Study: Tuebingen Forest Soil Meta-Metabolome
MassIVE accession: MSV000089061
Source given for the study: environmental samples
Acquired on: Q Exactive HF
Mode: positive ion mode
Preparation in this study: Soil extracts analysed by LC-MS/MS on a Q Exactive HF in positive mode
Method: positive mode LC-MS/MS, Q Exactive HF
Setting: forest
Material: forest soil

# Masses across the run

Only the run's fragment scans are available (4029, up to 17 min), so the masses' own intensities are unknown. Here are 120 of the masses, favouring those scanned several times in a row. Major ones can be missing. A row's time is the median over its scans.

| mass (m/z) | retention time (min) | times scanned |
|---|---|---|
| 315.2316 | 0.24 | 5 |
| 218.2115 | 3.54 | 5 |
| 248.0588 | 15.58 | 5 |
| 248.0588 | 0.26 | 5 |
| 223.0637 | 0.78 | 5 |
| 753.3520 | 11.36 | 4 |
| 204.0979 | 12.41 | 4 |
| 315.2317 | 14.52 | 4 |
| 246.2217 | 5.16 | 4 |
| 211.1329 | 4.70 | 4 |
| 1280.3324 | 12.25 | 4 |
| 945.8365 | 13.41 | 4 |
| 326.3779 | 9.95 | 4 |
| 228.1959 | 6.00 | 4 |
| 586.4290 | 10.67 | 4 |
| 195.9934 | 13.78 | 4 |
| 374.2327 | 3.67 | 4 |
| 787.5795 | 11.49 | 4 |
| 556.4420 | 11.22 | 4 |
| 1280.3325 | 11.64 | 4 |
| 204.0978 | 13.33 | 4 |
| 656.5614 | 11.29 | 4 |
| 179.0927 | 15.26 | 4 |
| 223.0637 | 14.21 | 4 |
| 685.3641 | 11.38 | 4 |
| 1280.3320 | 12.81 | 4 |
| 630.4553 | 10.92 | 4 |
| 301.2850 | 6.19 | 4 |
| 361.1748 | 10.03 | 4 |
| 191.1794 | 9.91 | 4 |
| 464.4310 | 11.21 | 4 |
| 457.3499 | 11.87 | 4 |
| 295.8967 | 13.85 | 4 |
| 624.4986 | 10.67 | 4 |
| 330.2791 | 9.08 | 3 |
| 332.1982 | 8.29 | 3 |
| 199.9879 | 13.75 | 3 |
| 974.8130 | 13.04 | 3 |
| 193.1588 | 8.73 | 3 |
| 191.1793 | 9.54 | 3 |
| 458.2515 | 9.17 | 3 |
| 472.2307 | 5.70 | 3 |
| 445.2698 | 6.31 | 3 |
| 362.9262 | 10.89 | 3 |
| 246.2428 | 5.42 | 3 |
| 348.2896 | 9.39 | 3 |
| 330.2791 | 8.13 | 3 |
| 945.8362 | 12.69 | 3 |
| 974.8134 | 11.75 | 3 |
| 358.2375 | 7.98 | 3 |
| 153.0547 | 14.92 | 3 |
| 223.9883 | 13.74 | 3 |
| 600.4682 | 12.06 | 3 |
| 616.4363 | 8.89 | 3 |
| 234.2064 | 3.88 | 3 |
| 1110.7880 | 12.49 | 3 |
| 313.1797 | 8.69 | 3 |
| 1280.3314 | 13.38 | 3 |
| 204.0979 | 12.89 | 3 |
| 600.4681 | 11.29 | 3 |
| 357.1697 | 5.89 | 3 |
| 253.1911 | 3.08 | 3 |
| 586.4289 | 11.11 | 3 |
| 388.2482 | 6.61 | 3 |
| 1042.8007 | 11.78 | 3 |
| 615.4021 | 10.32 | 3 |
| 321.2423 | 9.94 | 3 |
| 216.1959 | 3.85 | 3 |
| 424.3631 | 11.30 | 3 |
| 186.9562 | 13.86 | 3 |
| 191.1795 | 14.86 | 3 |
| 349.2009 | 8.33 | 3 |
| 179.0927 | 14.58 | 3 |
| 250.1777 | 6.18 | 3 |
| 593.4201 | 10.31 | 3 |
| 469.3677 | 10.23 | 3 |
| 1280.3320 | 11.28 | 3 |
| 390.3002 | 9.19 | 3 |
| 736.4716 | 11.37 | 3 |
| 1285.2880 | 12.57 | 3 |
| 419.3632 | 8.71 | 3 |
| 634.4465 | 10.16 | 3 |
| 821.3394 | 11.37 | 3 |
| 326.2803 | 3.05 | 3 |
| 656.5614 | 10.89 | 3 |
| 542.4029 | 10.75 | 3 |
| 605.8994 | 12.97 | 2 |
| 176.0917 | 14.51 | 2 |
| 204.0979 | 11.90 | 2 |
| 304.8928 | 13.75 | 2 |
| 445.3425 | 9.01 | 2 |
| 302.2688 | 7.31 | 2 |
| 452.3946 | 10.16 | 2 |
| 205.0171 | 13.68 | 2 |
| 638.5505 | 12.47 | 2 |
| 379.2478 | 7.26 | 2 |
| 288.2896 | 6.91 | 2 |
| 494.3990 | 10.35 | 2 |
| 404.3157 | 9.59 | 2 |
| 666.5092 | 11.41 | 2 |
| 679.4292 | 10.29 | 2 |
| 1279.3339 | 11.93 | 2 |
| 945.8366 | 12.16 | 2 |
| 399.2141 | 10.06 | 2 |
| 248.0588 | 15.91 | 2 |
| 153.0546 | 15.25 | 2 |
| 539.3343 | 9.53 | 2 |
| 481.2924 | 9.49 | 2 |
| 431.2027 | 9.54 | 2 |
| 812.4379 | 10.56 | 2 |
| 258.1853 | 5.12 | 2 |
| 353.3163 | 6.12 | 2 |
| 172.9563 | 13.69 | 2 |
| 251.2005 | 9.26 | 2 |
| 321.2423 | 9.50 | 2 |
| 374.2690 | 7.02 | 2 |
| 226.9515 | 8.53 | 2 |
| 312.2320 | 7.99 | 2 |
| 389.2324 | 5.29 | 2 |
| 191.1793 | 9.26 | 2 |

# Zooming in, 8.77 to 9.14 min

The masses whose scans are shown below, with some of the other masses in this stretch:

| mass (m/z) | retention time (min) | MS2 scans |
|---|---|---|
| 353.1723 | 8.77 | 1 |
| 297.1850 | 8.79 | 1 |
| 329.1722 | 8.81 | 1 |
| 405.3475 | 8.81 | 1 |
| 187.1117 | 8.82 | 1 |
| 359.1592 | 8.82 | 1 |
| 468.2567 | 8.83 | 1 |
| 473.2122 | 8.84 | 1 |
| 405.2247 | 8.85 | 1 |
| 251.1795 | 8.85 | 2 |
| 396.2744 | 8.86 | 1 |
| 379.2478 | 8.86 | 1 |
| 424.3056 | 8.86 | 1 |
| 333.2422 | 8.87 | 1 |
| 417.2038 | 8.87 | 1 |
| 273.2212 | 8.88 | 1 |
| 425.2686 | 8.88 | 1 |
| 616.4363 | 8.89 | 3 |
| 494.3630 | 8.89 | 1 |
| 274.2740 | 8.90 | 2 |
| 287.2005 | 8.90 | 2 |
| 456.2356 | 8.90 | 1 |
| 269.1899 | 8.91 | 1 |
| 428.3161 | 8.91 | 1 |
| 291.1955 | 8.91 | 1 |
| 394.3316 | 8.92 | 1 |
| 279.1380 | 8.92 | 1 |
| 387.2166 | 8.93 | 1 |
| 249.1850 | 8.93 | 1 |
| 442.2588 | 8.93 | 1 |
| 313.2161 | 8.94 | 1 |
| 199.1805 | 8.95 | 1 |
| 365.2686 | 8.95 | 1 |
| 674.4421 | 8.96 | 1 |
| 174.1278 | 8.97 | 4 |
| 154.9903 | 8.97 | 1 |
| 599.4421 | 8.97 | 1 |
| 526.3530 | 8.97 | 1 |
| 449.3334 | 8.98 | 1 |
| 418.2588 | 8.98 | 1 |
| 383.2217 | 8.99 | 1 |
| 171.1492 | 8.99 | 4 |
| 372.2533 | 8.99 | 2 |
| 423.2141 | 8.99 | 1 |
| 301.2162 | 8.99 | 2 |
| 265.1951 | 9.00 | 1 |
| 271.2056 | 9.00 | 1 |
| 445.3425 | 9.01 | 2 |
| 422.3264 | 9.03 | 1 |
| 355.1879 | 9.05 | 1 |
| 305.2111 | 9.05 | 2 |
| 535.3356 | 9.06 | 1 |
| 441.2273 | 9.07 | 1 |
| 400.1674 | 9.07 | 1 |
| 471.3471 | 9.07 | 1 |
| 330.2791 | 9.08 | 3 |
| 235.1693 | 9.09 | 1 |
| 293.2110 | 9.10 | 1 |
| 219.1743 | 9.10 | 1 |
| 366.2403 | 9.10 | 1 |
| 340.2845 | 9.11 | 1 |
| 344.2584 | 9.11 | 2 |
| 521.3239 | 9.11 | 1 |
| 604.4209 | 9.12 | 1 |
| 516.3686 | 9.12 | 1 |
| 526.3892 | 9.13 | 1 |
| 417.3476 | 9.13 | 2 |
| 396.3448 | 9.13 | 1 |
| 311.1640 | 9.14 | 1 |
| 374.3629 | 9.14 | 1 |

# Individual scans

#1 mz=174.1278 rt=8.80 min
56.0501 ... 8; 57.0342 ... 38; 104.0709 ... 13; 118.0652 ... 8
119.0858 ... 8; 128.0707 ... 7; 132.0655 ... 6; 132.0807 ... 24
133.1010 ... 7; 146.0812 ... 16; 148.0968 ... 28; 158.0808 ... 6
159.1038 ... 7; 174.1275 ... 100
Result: Ion formula probably C12H16N+.

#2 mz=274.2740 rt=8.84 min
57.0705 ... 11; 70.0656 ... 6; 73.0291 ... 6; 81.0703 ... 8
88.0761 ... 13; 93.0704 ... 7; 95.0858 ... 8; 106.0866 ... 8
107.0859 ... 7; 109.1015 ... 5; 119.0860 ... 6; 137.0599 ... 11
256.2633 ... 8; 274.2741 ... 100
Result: Ion formula probably C16H36NO2+. Confidence 0.88.
Peak formulas, by exact mass: 274.2741 C16H36NO2+ precursor; 256.2633 C16H34NO+; 109.1015 C8H13+; 107.0859 C8H11+; 106.0866 C4H12NO2+; 95.0858 C7H11+; 93.0704 C7H9+; 88.0761 C4H10NO+; 81.0703 C6H9+; 73.0291 C3H5O2+; 70.0656 C4H8N+; 57.0705 C4H9+
Possible structures (probability): Palmitic acid, CCCCCCCCCCCCCCCC(=O)O as [M+NH4]+ (25%); Lauryldiethanolamine, CCCCCCCCCCCCN(CCO)CCO as [M+H]+ (6%); Methyl pentadecanoate, CCCCCCCCCCCCCCC(=O)OC as [M+NH4]+ (5%); something else (64%)

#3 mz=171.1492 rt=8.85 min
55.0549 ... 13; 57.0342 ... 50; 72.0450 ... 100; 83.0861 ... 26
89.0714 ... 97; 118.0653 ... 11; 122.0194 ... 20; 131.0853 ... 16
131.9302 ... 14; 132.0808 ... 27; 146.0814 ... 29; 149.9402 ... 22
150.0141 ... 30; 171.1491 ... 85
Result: Likely formula C9H18N2O ([M+H]+, ion C9H19N2O+). Confidence 0.72.
Peak formulas, by exact mass: 171.1491 C9H19N2O+ precursor; 89.0714 C3H9N2O+; 83.0861 C6H11+; 72.0450 C3H6NO+; 57.0342 C3H5O+; 55.0549 C4H7+

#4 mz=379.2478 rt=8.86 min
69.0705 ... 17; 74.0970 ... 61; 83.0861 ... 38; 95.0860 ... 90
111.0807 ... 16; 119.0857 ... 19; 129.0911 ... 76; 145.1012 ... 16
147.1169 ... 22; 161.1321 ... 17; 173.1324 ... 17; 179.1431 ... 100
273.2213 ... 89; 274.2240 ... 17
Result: Likely formula C22H34O5 ([M+H]+, ion C22H35O5+). Confidence 0.83.
Peak formulas, by exact mass: 273.2213 C19H29O+; 179.1431 C12H19O+; 173.1324 C13H17+; 161.1321 C12H17+; 147.1169 C11H15+; 145.1012 C11H13+; 129.0911 C7H13O2+; 119.0857 C9H11+; 111.0807 C7H11O+; 95.0860 C7H11+; 83.0861 C6H11+; 69.0705 C5H9+

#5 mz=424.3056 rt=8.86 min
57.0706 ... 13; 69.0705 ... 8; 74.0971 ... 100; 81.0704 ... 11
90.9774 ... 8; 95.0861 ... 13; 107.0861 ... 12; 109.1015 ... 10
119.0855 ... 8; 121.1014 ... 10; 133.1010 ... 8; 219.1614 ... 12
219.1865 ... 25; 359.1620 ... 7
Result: Composition C24H42NO5+; not identified further. Confidence 0.97.
Peak formulas, by exact mass: 219.1614 C14H21NO+•; 119.0855 C9H11+; 109.1015 C8H13+; 107.0861 C8H11+; 95.0861 C7H11+; 81.0704 C6H9+; 74.0971 C4H12N+; 69.0705 C5H9+; 57.0706 C4H9+

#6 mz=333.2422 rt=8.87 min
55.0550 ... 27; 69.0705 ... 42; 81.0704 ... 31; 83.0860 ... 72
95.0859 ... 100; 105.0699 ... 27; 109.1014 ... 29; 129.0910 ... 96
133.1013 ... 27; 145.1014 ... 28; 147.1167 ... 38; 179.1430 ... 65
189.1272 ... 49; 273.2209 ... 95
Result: Composition C21H33O3+; not identified further. Confidence 1.00.
Peak formulas, by exact mass: 189.1272 C13H17O+; 179.1430 C12H19O+; 147.1167 C11H15+; 145.1014 C11H13+; 129.0910 C7H13O2+; 109.1014 C8H13+; 105.0699 C8H9+; 95.0859 C7H11+; 83.0860 C6H11+; 81.0704 C6H9+; 69.0705 C5H9+; 55.0550 C4H7+

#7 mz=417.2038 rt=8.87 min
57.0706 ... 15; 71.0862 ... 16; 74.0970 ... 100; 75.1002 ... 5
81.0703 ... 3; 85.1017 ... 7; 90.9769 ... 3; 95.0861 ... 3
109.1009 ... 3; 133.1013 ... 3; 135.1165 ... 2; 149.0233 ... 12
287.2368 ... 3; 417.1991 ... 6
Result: Elutes with scan 4, and the two masses fit one molecule, C22H34O5, as [M+H]+ there and [M+K]+ here. So this ion is probably C22H34KO5+.

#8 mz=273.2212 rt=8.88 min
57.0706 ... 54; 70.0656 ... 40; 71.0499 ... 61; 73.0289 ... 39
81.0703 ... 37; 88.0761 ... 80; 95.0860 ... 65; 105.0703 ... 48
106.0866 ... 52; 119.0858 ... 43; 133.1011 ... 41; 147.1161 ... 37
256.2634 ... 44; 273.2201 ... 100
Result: Low-mass fragments fit 119.0858 C9H11+, 105.0703 C8H9+, 95.0860 C7H11+, 81.0703 C6H9+, 73.0289 C3H5O2+, 70.0656 C4H8N+. Commonly read as 70.0656 (proline immonium), though other structures fit. No formula scored well. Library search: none.

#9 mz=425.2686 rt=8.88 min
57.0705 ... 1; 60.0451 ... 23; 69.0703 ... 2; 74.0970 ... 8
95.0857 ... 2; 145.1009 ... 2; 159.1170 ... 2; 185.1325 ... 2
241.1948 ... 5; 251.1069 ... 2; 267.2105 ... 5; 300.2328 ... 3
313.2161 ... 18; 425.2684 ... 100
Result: Ion formula probably C27H37O4+.

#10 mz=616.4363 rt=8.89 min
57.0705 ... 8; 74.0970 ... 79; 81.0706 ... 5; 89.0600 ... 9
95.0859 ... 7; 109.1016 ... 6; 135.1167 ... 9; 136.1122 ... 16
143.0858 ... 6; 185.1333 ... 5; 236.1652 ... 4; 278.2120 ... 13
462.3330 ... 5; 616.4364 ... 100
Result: Formula candidates: C40H58NO4+, score 0.57. If C40H58NO4+: fragments: 278.2120 C17H28NO2+, 236.1652 C14H22NO2+, 185.1333 C14H17+, 143.0858 C11H11+, 136.1122 C9H14N+, 135.1167 C10H15+, 109.1016 C8H13+, 95.0859 C7H11+, 81.0706 C6H9+, 74.0970 C4H12N+, 57.0705 C4H9+. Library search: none.

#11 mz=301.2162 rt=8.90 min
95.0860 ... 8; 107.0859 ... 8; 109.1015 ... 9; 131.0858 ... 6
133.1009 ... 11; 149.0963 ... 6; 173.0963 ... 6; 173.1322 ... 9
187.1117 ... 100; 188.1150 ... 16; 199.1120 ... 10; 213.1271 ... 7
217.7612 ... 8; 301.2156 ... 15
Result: Composition C20H29O2+; not identified further. Confidence 1.00. Class: Prenol lipids.
Peak formulas, by exact mass: 301.2156 C20H29O2+ precursor; 213.1271 C15H17O+; 199.1120 C14H15O+; 187.1117 C13H15O+; 173.1322 C13H17+; 173.0963 C12H13O+; 149.0963 C10H13O+; 131.0858 C10H11+; 109.1015 C8H13+; 107.0859 C8H11+; 95.0860 C7H11+

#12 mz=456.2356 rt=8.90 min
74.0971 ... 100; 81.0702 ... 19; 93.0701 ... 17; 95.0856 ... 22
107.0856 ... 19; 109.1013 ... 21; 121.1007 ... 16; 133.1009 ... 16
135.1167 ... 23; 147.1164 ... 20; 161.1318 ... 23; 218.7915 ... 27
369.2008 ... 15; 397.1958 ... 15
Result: Ion formula probably C24H35NNaO6+. This ion alone may not settle the call. Confidence 0.80.
Peak formulas, by exact mass: 147.1164 C11H15+; 135.1167 C10H15+; 109.1013 C8H13+; 107.0856 C8H11+; 95.0856 C7H11+; 93.0701 C7H9+; 81.0702 C6H9+; 74.0971 C4H12N+

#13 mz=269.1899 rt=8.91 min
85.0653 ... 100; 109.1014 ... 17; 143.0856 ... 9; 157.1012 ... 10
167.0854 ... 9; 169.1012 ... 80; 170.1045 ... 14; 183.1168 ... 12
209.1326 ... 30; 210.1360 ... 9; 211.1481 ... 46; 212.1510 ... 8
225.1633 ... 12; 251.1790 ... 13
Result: Composition C19H25O+; not identified further. May be an in-source fragment. Confidence 0.98.
Peak formulas, by exact mass: 251.1790 C19H23+; 211.1481 C16H19+; 209.1326 C16H17+; 183.1168 C14H15+; 169.1012 C13H13+; 167.0854 C13H11+; 157.1012 C12H13+; 143.0856 C11H11+; 109.1014 C8H13+; 85.0653 C5H9O+

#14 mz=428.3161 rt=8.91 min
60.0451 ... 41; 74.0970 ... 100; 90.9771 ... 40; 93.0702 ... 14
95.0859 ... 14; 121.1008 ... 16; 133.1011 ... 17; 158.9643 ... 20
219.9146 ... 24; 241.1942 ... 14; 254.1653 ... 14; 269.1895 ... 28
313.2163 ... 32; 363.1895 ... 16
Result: Ion formula probably C27H42NO3+. Confidence 0.81.
Peak formulas, by exact mass: 313.2163 C21H29O2+; 95.0859 C7H11+; 93.0702 C7H9+; 74.0970 C4H12N+; 60.0451 C2H6NO+

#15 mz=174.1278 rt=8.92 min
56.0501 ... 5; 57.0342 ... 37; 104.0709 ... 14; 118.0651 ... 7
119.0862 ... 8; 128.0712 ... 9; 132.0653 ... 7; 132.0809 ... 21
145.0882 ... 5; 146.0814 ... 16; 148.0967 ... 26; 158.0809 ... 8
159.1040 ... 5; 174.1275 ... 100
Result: Ion formula probably C12H16N+.

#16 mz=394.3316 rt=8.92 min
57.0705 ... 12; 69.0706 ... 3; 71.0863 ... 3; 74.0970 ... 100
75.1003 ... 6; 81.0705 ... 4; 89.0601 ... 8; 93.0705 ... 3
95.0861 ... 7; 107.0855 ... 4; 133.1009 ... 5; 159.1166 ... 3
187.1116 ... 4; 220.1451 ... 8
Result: Composition C24H44NO3+; not identified further. Confidence 0.99.
Peak formulas, by exact mass: 107.0855 C8H11+; 95.0861 C7H11+; 74.0970 C4H12N+; 57.0705 C4H9+

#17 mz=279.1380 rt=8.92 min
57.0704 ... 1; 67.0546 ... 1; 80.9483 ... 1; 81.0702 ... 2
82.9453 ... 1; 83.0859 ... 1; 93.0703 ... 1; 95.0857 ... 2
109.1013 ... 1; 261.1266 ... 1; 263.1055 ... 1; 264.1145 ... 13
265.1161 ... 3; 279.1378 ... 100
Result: Composition C19H19O2+; not identified further. Confidence 0.99.
Peak formulas, by exact mass: 279.1378 C19H19O2+ precursor; 264.1145 C18H16O2+•; 109.1013 C8H13+; 95.0857 C7H11+; 93.0703 C7H9+; 83.0859 C6H11+; 81.0702 C6H9+; 67.0546 C5H7+; 57.0704 C4H9+

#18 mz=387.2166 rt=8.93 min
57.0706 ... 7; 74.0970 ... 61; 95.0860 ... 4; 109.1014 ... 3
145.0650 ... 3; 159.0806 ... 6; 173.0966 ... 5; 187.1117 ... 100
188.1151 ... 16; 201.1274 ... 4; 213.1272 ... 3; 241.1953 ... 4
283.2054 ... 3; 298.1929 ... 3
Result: Likely formula C23H30O5 ([M+H]+, ion C23H31O5+). Confidence 0.95.
Peak formulas, by exact mass: 201.1274 C14H17O+; 187.1117 C13H15O+; 173.0966 C12H13O+; 159.0806 C11H11O+; 57.0706 C4H9+

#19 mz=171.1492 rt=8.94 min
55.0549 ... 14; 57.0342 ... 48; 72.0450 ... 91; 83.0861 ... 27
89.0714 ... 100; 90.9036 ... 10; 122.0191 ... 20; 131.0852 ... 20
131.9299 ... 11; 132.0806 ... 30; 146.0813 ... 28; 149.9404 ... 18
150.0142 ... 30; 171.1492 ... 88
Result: Likely formula C9H18N2O ([M+H]+, ion C9H19N2O+). Confidence 0.72.
Peak formulas, by exact mass: 171.1492 C9H19N2O+ precursor; 89.0714 C3H9N2O+; 83.0861 C6H11+; 72.0450 C3H6NO+; 57.0342 C3H5O+; 55.0549 C4H7+

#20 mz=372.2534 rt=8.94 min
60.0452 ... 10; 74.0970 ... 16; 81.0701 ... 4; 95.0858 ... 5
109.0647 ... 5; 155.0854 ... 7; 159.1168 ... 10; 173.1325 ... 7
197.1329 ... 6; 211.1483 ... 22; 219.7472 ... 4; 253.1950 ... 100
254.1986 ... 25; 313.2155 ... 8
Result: Likely formula C23H33NO3 ([M+H]+, ion C23H34NO3+). Confidence 0.93. Class: Prenol lipids.
Peak formulas, by exact mass: 253.1950 C19H25+; 211.1483 C16H19+; 197.1329 C15H17+; 173.1325 C13H17+; 159.1168 C12H15+; 155.0854 C12H11+; 109.0647 C7H9O+; 95.0858 C7H11+; 81.0701 C6H9+; 74.0970 C4H12N+; 60.0452 C2H6NO+
Possible structures for C23H33NO3 [M+H]+ (probability): COC(=O)C1(C)CCCC2(C)c3ccc(C(C)C)cc3C(NC(C)=O)CC12 (in silico) (12%); something else (88%)

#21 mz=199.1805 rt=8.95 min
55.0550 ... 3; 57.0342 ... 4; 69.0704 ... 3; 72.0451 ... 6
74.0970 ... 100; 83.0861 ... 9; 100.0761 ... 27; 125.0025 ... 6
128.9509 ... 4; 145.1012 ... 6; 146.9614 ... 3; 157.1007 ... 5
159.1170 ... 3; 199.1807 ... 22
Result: Likely formula C11H22N2O ([M+H]+, ion C11H23N2O+). Confidence 0.96. Class: Organic carbonic acids and derivatives.
Peak formulas, by exact mass: 199.1807 C11H23N2O+ precursor; 100.0761 C5H10NO+; 83.0861 C6H11+; 74.0970 C4H12N+; 72.0451 C3H6NO+; 57.0342 C3H5O+
Possible structures for C11H22N2O [M+H]+ (probability): 3-cyclohexyl-1,1-diethylurea, CCN(CC)C(=O)NC1CCCCC1 (45%); something else (55%)

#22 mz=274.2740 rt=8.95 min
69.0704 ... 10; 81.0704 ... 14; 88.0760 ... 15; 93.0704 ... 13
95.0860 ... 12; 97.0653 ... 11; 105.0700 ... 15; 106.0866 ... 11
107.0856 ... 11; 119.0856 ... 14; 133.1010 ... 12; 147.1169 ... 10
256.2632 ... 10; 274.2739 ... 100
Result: Composition C16H36NO2+; not identified further. Confidence 0.98.
Peak formulas, by exact mass: 274.2739 C16H36NO2+ precursor; 256.2632 C16H34NO+; 107.0856 C8H11+; 97.0653 C6H9O+; 95.0860 C7H11+; 93.0704 C7H9+; 81.0704 C6H9+; 69.0704 C5H9+

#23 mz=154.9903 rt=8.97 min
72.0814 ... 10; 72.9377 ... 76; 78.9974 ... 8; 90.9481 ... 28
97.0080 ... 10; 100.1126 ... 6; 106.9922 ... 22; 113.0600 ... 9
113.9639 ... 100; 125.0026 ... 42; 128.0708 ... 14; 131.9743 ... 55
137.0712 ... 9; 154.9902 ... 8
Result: Likely iron adduct ion: FeC4H7N2O+. Confidence 0.90.

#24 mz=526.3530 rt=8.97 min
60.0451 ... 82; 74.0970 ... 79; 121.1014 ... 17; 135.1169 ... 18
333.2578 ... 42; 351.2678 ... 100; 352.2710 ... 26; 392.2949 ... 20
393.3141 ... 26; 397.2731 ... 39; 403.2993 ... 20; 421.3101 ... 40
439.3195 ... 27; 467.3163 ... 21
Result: Ion formula probably C32H48NO5+. Confidence 0.58.
Peak formulas, by exact mass: 467.3163 C30H43O4+; 421.3101 C29H41O2+; 403.2993 C29H39O+; 392.2949 C27H38NO+; 333.2578 C25H33+; 135.1169 C10H15+; 74.0970 C4H12N+; 60.0451 C2H6NO+

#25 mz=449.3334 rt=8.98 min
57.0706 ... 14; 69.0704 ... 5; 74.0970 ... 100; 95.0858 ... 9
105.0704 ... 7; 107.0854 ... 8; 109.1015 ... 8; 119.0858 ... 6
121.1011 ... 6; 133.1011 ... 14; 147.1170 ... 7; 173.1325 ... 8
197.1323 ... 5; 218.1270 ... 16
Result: Low-mass fragments fit 173.1325 C13H17+, 147.1170 C11H15+, 119.0858 C9H11+, 109.1015 C8H13+, 107.0854 C8H11+, 105.0704 C8H9+, 95.0858 C7H11+, 74.0970 C4H12N+. Formula candidates: C21H45N4O6+, score 0.34. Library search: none.

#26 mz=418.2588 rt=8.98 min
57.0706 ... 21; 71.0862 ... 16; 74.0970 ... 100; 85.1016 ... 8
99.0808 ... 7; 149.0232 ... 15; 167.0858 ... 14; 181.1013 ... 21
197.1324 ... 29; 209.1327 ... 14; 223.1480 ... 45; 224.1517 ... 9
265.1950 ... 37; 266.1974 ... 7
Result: Composition C24H36NO5+; not identified further. Confidence 0.99.
Peak formulas, by exact mass: 265.1950 C20H25+; 223.1480 C17H19+; 209.1327 C16H17+; 197.1324 C15H17+; 181.1013 C14H13+; 167.0858 C13H11+; 149.0232 C8H5O3+; 99.0808 C6H11O+; 85.1016 C6H13+; 71.0862 C5H11+; 57.0706 C4H9+

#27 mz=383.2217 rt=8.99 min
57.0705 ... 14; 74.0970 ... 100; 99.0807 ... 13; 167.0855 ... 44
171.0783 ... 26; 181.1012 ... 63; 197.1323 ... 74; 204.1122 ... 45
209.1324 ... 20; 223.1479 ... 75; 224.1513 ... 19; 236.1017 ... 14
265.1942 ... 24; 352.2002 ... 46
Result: Ion formula probably C24H31O4+. Confidence 0.86.
Peak formulas, by exact mass: 223.1479 C17H19+; 209.1324 C16H17+; 197.1323 C15H17+; 181.1012 C14H13+; 167.0855 C13H11+; 99.0807 C6H11O+; 57.0705 C4H9+

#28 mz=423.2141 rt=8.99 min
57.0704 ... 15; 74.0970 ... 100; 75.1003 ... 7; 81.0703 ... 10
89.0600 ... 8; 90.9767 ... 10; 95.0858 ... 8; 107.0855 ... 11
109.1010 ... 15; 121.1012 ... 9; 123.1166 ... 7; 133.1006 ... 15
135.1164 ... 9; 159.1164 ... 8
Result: Composition C24H32NaO5+; not identified further. This ion alone may not settle the call. Some main peaks are unassigned, so the spectrum may be mixed.

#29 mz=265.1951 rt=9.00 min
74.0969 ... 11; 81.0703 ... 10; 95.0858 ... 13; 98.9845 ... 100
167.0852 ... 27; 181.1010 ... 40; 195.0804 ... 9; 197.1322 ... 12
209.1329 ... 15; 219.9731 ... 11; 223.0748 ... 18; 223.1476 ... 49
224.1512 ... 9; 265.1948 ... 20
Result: Composition C20H25+; not identified further.

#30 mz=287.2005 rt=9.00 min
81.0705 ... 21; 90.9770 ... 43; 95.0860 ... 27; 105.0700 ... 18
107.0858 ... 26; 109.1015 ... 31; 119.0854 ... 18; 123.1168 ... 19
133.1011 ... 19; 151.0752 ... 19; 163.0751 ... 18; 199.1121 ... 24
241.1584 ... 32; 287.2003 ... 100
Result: Composition C19H27O2+; not identified further. Confidence 0.95.
Peak formulas, by exact mass: 287.2003 C19H27O2+ precursor; 241.1584 C17H21O+; 199.1121 C14H15O+; 163.0751 C10H11O2+; 151.0752 C9H11O2+; 123.1168 C9H15+; 119.0854 C9H11+; 109.1015 C8H13+; 107.0858 C8H11+; 105.0700 C8H9+; 95.0860 C7H11+; 81.0705 C6H9+
Possible structures for C19H26O2 [M+H]+ (probability): CC1(C)CCCC2(C)C3CC4OC(=O)C=C4C=C3CCC12 (39%); something else (61%)

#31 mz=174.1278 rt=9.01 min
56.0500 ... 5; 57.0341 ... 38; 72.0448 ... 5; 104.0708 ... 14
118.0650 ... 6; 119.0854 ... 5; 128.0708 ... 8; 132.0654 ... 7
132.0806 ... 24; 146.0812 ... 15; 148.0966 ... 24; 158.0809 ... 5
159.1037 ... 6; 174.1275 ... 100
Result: Ion formula probably C12H16N+.

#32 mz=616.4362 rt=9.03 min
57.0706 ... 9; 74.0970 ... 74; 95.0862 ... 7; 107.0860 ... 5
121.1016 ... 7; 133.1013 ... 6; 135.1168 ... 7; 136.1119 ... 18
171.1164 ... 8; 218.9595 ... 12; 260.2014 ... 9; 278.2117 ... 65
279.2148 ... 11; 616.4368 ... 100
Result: Low-mass fragments fit 136.1119 C9H14N+, 135.1168 C10H15+, 107.0860 C8H11+, 95.0862 C7H11+, 74.0970 C4H12N+. No formula scored well. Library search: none.

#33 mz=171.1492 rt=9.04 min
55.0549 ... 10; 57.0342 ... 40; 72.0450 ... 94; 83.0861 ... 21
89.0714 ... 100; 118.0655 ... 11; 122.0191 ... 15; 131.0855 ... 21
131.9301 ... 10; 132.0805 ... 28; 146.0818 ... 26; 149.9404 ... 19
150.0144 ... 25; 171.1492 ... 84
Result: Likely formula C9H18N2O ([M+H]+, ion C9H19N2O+). Confidence 0.72.
Peak formulas, by exact mass: 171.1492 C9H19N2O+ precursor; 89.0714 C3H9N2O+; 83.0861 C6H11+; 72.0450 C3H6NO+; 57.0342 C3H5O+; 55.0549 C4H7+

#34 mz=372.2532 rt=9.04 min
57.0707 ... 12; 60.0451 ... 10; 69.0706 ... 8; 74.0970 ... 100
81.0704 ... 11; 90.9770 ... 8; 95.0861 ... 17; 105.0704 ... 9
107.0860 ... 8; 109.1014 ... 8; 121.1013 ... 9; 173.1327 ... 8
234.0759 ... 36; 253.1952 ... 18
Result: Ion formula probably C23H34NO3+. Confidence 0.66.
Peak formulas, by exact mass: 253.1952 C19H25+; 173.1327 C13H17+; 109.1014 C8H13+; 107.0860 C8H11+; 105.0704 C8H9+; 95.0861 C7H11+; 81.0704 C6H9+; 74.0970 C4H12N+; 69.0706 C5H9+; 60.0451 C2H6NO+; 57.0707 C4H9+
Possible structures for C23H33NO3 [M+H]+ (probability): CC(=O)OC1CCC2(C)C(=CCC3C2CCC2(C)C(C(C)=NO)=CCC32)C1 (38%); CC(=O)C12OC(C)=NC1CC1C3CC=C4CC(O)CCC4(C)C3CCC12C (10%); CC(C=CC1=C(C)CCCC1(C)C)=CC=CC(C)=CC(=O)NC(C)C(=O)O (4%); something else (48%)

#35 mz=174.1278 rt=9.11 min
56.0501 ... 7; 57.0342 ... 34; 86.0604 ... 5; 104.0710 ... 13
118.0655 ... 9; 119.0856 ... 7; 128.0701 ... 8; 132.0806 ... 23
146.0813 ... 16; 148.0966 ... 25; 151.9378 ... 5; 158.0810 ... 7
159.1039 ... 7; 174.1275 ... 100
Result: Ion formula probably C12H16N+.

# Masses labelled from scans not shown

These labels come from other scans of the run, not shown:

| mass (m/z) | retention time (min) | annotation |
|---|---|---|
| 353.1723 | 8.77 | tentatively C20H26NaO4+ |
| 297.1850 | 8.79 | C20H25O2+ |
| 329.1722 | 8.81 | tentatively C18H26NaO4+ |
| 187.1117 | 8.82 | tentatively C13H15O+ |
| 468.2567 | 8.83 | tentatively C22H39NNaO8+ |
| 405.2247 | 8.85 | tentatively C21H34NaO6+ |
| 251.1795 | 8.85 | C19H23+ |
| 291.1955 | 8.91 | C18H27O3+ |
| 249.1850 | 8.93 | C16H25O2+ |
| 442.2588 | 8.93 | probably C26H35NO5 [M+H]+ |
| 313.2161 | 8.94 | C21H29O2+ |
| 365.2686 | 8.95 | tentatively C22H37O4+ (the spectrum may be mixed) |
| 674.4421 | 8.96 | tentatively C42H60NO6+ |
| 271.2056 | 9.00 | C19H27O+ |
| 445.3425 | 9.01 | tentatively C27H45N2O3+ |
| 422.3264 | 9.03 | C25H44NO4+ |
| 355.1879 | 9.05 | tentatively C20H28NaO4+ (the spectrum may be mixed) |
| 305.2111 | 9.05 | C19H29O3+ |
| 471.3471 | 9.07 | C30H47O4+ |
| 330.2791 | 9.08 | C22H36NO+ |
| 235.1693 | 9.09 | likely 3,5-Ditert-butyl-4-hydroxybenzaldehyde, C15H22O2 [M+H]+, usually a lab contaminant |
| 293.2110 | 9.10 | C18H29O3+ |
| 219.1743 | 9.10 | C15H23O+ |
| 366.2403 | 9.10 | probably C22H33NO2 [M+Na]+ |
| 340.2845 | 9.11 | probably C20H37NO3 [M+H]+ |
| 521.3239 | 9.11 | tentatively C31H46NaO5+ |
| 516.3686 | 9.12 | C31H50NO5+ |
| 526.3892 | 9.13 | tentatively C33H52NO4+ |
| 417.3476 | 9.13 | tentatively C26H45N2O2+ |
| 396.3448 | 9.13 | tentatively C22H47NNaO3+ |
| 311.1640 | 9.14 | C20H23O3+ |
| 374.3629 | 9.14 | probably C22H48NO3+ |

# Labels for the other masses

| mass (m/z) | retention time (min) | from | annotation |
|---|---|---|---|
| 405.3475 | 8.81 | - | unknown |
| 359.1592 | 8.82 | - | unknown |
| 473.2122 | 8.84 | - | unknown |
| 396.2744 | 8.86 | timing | probably [M+NH4]+ of the molecule that gives 379.2478 (C22H34O5) |
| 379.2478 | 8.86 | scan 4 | probably C22H34O5 [M+H]+ |
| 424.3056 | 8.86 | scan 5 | C24H42NO5+ |
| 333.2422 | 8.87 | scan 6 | C21H33O3+ |
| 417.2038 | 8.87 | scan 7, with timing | probably [M+K]+ of the molecule that gives 379.2478 (C22H34O5) |
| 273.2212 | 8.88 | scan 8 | unknown |
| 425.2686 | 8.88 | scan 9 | tentatively C27H37O4+ |
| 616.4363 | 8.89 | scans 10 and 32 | unknown |
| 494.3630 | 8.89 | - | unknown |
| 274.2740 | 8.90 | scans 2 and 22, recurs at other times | tentatively C16H36NO2+ (perhaps background, or a peak's tail) |
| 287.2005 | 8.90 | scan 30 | C19H27O2+ |
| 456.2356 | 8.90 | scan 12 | tentatively C24H35NNaO6+ |
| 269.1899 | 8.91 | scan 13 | C19H25O+ |
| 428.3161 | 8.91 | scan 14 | tentatively C27H42NO3+ |
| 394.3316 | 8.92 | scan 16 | C24H44NO3+ |
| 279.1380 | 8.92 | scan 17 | C19H19O2+ |
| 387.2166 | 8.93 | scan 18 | probably C23H30O5 [M+H]+ |
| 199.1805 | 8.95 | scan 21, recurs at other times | probably C11H22N2O [M+H]+ (perhaps background, or a peak's tail) |
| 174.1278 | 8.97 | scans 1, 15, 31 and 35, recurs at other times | tentatively C12H16N+ (perhaps background, or a peak's tail) |
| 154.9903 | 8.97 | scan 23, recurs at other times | probably an iron adduct ion (perhaps background, or a peak's tail) |
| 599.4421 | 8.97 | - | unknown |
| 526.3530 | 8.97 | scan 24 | tentatively C32H48NO5+ |
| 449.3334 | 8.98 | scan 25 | unknown |
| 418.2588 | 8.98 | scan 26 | C24H36NO5+ |
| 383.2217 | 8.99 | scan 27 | tentatively C24H31O4+ |
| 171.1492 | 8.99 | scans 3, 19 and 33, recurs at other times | probably C9H18N2O [M+H]+ (perhaps background, or a peak's tail) |
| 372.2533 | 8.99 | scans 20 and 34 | probably C23H33NO3 [M+H]+ |
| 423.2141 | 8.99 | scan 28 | probably C24H32NaO5+ (the spectrum may be mixed) |
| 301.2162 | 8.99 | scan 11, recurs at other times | C20H29O2+ (perhaps background, or a peak's tail) |
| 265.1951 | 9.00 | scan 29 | probably C20H25+ |
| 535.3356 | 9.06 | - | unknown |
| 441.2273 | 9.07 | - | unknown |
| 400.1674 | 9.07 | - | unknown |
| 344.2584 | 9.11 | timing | probably [M+H]+ of the molecule that gives 366.2403 (C22H33NO2) |
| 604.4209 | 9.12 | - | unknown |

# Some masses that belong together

- At 8.86 min, 3 masses probably come from one molecule, C22H34O5: 379.2478 [M+H]+, 396.2744 [M+NH4]+ and 417.2038 [M+K]+.
- At 9.10 min, 2 masses probably come from one molecule, C22H33NO2: 366.2403 [M+Na]+ and 344.2584 [M+H]+.